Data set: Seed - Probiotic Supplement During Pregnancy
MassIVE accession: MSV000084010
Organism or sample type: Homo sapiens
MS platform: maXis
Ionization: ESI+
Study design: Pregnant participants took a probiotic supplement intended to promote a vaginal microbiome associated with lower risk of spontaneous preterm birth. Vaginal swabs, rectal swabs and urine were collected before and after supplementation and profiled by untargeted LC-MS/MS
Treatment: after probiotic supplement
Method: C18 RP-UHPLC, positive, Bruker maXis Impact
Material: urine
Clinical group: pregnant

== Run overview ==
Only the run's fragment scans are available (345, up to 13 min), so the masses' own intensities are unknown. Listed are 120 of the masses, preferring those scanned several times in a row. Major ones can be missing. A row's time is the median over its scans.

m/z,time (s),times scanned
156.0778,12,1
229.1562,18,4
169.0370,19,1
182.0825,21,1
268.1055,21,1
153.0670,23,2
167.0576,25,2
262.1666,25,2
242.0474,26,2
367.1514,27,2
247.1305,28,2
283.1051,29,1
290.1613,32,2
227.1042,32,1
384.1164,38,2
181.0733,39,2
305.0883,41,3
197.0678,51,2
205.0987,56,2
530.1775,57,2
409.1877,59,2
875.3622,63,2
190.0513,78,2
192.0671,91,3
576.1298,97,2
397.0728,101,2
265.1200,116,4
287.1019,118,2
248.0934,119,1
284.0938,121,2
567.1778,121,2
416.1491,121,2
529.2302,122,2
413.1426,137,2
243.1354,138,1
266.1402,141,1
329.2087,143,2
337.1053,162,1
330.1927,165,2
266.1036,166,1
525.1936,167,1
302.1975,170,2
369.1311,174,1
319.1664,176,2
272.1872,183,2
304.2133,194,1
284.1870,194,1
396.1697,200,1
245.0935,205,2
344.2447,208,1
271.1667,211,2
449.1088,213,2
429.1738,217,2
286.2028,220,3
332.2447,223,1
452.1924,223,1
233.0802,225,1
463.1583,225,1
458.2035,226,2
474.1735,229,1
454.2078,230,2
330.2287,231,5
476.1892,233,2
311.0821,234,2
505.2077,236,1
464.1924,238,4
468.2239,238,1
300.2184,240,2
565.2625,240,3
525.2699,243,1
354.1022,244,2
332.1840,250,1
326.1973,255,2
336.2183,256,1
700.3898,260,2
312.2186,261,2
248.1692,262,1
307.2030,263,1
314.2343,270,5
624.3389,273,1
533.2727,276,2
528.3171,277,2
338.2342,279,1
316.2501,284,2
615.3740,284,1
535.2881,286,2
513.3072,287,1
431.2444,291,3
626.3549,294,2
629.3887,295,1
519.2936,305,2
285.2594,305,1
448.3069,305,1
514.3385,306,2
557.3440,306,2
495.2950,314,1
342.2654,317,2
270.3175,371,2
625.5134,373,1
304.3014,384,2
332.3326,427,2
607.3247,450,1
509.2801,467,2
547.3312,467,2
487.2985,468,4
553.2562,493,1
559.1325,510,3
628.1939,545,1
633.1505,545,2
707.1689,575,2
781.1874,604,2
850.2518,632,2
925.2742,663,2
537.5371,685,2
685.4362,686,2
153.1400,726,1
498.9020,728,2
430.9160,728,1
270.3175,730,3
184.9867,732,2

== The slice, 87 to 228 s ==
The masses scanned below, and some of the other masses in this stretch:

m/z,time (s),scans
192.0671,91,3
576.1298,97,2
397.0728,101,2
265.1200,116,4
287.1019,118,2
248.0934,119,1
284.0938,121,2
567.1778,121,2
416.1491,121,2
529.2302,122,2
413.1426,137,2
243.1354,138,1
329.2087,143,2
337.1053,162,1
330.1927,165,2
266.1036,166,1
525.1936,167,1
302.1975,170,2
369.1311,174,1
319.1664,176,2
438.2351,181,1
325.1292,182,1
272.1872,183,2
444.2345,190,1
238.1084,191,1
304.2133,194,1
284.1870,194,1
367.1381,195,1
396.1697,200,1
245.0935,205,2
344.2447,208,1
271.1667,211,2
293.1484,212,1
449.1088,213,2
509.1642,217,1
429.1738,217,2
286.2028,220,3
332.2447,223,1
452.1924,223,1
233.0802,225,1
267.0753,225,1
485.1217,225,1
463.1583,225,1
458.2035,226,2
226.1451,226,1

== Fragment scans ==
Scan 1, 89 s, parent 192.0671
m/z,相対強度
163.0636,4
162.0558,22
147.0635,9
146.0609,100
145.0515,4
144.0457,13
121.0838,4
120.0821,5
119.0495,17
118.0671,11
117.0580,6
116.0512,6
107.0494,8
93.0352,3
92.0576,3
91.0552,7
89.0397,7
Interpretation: Likely formula C10H9NO3 ([M+H]+, ion C10H10NO3+). Class: Indoles and derivatives.
Peak assignments: m/z 89.0397 C7H5+ loss of C3H5NO3 | m/z 91.0552 C7H7+ loss of C3H3NO3 | m/z 107.0494 C7H7O+ loss of C3H3NO2 | m/z 116.0512 C8H6N+ loss of C2H4O3 | m/z 118.0671 C8H8N+ loss of C2H2O3 | m/z 119.0495 C8H7O+ loss of C2H3NO2 | m/z 120.0821 C8H10N+ loss of C2O3 | m/z 144.0457 C9H6NO+ loss of CH4O2 | m/z 146.0609 C9H8NO+ loss of CH2O2 | m/z 162.0558 C9H8NO2+ loss of CH2O

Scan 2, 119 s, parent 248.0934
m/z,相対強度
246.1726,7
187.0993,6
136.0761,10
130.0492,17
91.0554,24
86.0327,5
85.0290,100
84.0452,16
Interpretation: Likely formula C13H13NO4 ([M+H]+, ion C13H14NO4+).
Peak assignments: m/z 84.0452 C4H6NO+ loss of C9H8O3 | m/z 85.0290 C4H5O2+ loss of C9H9NO2 | m/z 91.0554 C7H7+ loss of C6H7NO4 | m/z 130.0492 C5H8NO3+ loss of C8H6O | m/z 136.0761 C8H10NO+ loss of C5H4O3

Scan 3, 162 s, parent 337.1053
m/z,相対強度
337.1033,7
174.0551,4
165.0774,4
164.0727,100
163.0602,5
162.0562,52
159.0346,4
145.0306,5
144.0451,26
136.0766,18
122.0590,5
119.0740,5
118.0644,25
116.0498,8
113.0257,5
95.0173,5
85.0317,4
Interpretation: Composition C18H18NaO5+; not identified further. This ion alone may not settle the call. Some main peaks are unassigned, so the spectrum may be mixed.

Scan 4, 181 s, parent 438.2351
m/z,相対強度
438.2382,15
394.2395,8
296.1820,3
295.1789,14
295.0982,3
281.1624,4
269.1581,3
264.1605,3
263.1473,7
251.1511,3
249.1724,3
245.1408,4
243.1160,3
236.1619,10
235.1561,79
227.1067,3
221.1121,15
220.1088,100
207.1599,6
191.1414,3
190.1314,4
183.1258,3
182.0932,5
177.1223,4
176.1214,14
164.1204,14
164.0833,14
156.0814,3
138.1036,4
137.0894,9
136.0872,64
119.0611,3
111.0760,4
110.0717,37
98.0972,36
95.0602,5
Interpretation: Mass differences fit C8H13NO5 to 235.1561. Small ions: 98.0972 C6H12N+. No confident formula. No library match.

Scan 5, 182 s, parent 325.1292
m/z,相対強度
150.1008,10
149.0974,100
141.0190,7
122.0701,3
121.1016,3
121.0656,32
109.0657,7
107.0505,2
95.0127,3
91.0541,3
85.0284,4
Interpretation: Composition C16H21O7+; not identified further. Class: Organooxygen compounds.
Peak assignments: m/z 85.0284 C4H5O2+ | m/z 109.0657 C7H9O+ | m/z 121.0656 C8H9O+ | m/z 141.0190 C6H5O4+ loss of C10H16O3 | m/z 149.0974 C10H13O+ loss of C6H8O6

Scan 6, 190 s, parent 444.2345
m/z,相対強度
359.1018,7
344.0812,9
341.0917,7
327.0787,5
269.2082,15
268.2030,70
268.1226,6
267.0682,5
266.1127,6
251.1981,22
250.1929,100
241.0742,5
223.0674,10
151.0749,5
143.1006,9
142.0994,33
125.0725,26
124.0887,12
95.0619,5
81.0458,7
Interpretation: Likely formula C20H33N3O8 ([M+H]+, ion C20H34N3O8+).
Candidates for C20H33N3O8 [M+H]+, with the chance of each: 0.13 CCCCCCCC(=O)NC(COC1OC(C(=O)O)C(O)C(O)C1O)Cc1cnc[nH]1 (in silico) | 0.87 other
Peak assignments: m/z 81.0458 C4H5N2+ | m/z 95.0619 C5H7N2+ | m/z 125.0725 C6H9N2O+ | m/z 250.1929 C14H24N3O+ loss of C6H10O7 | m/z 268.2030 C14H26N3O2+ loss of C6H8O6

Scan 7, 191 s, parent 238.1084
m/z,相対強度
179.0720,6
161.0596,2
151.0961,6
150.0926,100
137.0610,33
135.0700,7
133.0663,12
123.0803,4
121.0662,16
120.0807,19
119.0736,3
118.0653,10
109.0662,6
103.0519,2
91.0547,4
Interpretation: Likely formula C12H15NO4 ([M+H]+, ion C12H16NO4+). Class: Carboxylic acids and derivatives.
Peak assignments: m/z 109.0662 C7H9O+ loss of C5H7NO3 | m/z 118.0653 C8H8N+ loss of C4H8O4 | m/z 120.0807 C8H10N+ loss of C4H6O4 | m/z 121.0662 C8H9O+ loss of C4H7NO3 | m/z 133.0663 C9H9O+ loss of C3H7NO3 | m/z 137.0610 C8H9O2+ loss of C4H7NO2 | m/z 150.0926 C9H12NO+ loss of C3H4O3 | m/z 179.0720 C10H11O3+ loss of C2H5NO

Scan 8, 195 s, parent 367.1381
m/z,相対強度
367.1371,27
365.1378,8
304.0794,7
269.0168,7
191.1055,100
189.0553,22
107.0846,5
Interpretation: Ion formula probably C16H24NaO8+.
Peak assignments: m/z 189.0553 C11H9O3+ | m/z 191.1055 C10H16NaO2+ loss of C6H8O6 | m/z 367.1371 precursor

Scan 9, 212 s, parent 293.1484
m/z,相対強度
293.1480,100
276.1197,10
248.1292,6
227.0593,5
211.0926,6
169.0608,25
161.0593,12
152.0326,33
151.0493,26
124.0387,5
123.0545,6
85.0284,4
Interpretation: Composition C13H22N2NaO4+; not identified further. Class: Carboxylic acids and derivatives.
Peak assignments: m/z 85.0284 C4H5O2+ | m/z 123.0545 C4H8N2NaO+ loss of C9H14O3 | m/z 151.0493 C5H8N2NaO2+ loss of C8H14O2 | m/z 152.0326 C5H7NNaO3+ loss of C8H15NO | m/z 248.1292 C12H19NNaO3+ loss of CH3NO | m/z 276.1197 C13H19NNaO4+ loss of NH3 | m/z 293.1480 precursor

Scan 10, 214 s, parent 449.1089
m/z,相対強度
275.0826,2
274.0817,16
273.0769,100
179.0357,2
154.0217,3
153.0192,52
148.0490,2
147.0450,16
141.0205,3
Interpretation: Composition C21H21O11+; not identified further. Class: Flavonoids.
Peak assignments: m/z 147.0450 C9H7O2+ | m/z 153.0192 C7H5O4+ | m/z 273.0769 C15H13O5+ loss of C6H8O6

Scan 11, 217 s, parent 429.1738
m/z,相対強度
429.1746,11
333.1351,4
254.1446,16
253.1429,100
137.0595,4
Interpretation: Composition C18H30NaO10+; not identified further.
Peak assignments: m/z 253.1429 C12H22NaO4+ loss of C6H8O6 | m/z 429.1746 precursor

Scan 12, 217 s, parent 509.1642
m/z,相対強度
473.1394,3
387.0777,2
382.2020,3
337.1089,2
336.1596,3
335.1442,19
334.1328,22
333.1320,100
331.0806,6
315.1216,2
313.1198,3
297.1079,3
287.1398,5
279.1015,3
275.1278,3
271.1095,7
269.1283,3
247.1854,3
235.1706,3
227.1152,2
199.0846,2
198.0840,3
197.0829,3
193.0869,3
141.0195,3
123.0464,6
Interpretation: Ion formula probably C22H30NaO12+. This scan alone may not settle the call.
Peak assignments: m/z 331.0806 C15H16NaO7+ loss of C7H14O5 | m/z 333.1320 C16H22NaO6+ loss of C6H8O6

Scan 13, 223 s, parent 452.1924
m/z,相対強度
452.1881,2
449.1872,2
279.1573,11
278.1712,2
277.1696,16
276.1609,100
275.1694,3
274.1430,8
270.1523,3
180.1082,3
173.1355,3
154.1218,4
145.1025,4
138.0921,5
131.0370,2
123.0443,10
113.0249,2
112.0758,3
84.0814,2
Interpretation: Likely formula C22H29NO9 ([M+H]+, ion C22H30NO9+). Class: Organooxygen compounds.
Peak assignments: m/z 123.0443 C7H7O2+ | m/z 138.0921 C8H12NO+ | m/z 276.1609 C16H22NO3+ loss of C6H8O6

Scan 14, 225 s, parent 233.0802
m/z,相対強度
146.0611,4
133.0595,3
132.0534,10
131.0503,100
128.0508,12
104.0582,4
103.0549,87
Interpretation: Likely formula C11H14O4 ([M+Na]+, ion C11H14NaO4+).
Candidates for C11H14O4 [M+Na]+, with the chance of each: 0.13 Sinapyl alcohol, COc1cc(C=CCO)cc(OC)c1O | 0.87 other
Peak assignments: m/z 103.0549 C8H7+ loss of C3H7NaO4 | m/z 131.0503 C9H7O+

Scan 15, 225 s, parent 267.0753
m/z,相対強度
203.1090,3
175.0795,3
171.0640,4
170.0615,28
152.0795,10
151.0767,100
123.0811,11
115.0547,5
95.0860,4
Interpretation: Likely formula C13H12N2O3 ([M+Na]+, ion C13H12N2NaO3+). Class: Carboxylic acids and derivatives. This ion alone may not settle the call.
Peak assignments: m/z 115.0547 C9H7+ loss of C4H5N2NaO3 | m/z 151.0767 C9H11O2+ loss of C4HN2NaO | m/z 170.0615 C11H8NO+ loss of C2H4NNaO2

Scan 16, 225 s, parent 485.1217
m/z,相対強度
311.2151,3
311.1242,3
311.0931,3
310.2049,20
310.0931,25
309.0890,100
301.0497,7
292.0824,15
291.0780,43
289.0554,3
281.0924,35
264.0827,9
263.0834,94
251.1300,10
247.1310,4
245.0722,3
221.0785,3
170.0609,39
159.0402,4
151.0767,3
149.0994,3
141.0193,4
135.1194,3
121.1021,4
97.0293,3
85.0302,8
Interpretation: Likely formula C23H20N2O10 ([M+H]+, ion C23H21N2O10+).
Candidates for C23H20N2O10 [M+H]+, with the chance of each: 0.13 O=C(OC1OC(C(=O)O)C(O)C(O)C1O)c1cc2c([nH]c3ccccc32)c(-c2ccc(CO)o2)n1 (in silico) | 0.03 O=C(O)c1cc2c3ccccc3n(C3OC(C(=O)O)C(O)C(O)C3O)c2c(-c2ccc(CO)o2)n1 (in silico) | 0.84 other
Peak assignments: m/z 85.0302 C4H5O2+ | m/z 121.1021 C9H13+ | m/z 159.0402 C5H7N2O4+ | m/z 170.0609 C11H8NO+ | m/z 263.0834 C16H11N2O2+ | m/z 281.0924 C16H13N2O3+ | m/z 291.0780 C17H11N2O3+ loss of C6H10O7 | m/z 309.0890 C17H13N2O4+ loss of C6H8O6

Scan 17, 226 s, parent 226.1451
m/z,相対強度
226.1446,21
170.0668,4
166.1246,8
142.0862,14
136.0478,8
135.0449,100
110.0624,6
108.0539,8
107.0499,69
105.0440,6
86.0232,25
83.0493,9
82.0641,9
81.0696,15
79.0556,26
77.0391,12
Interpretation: Composition C12H20NO3+; not identified further.
Peak assignments: m/z 77.0391 C6H5+ loss of C6H15NO3 | m/z 79.0556 C6H7+ loss of C6H13NO3 | m/z 81.0696 C6H9+ loss of C6H11NO3 | m/z 82.0641 C5H8N+ loss of C7H12O3 | m/z 83.0493 C5H7O+ loss of C7H13NO2 | m/z 86.0232 C3H4NO2+ loss of C9H16O | m/z 107.0499 C7H7O+ loss of C5H13NO2 | m/z 142.0862 C7H12NO2+ loss of C5H8O | m/z 166.1246 C10H16NO+ loss of C2H4O2 | m/z 226.1446 precursor

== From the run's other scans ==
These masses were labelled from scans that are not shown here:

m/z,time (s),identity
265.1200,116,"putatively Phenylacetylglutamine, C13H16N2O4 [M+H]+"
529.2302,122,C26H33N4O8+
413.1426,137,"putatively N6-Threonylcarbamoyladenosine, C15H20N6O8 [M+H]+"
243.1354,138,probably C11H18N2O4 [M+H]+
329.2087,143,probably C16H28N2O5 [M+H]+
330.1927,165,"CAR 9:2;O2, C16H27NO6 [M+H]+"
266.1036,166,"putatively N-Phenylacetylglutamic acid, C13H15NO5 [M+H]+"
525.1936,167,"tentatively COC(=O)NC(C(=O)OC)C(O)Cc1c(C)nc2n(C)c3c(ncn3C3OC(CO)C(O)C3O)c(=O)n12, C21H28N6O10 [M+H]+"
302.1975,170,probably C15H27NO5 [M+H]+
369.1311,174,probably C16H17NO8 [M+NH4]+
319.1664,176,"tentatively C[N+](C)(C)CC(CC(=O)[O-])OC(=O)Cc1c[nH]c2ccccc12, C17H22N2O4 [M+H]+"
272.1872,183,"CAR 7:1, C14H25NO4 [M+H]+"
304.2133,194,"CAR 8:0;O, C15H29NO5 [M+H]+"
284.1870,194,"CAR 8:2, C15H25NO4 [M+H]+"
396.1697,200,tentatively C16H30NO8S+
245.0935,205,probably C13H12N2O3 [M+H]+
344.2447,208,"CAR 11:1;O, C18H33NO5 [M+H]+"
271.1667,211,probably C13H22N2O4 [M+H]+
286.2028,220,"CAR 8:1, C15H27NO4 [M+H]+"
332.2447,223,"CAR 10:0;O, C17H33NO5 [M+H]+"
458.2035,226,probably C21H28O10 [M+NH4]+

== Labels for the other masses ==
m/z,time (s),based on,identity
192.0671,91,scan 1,probably C10H9NO3 [M+H]+
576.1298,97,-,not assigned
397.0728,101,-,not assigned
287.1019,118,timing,probably [M+Na]+ of the molecule that gives 265.1200 (putatively Phenylacetylglutamine)
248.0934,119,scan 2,probably C13H13NO4 [M+H]+
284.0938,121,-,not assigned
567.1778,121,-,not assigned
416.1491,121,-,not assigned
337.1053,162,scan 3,probably C18H18NaO5+ (the spectrum may be mixed)
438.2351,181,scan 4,not assigned
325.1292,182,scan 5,C16H21O7+
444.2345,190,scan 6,probably C20H33N3O8 [M+H]+
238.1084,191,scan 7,probably C12H15NO4 [M+H]+
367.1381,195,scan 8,tentatively C16H24NaO8+
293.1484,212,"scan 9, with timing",probably [M+Na]+ of the molecule that gives 271.1667 (C13H22N2O4)
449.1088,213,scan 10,C21H21O11+
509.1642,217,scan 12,tentatively C22H30NaO12+
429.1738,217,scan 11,C18H30NaO10+
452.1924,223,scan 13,probably C22H29NO9 [M+H]+
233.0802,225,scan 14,probably C11H14O4 [M+Na]+
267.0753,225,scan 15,probably C13H12N2O3 [M+Na]+
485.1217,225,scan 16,probably C23H20N2O10 [M+H]+
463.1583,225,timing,probably [M+Na]+ of the molecule that gives 458.2035 (C21H28O10)
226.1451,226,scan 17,C12H20NO3+

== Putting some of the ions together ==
- At 116 s, 2 masses probably come from one molecule, putatively Phenylacetylglutamine (C13H16N2O4): 265.1200 [M+H]+ and 287.1019 [M+Na]+.
- At 211 s, 2 masses probably come from one molecule, C13H22N2O4: 271.1667 [M+H]+ and 293.1484 [M+Na]+.
- At 226 s, 2 masses probably come from one molecule, C21H28O10: 458.2035 [M+NH4]+ and 463.1583 [M+Na]+.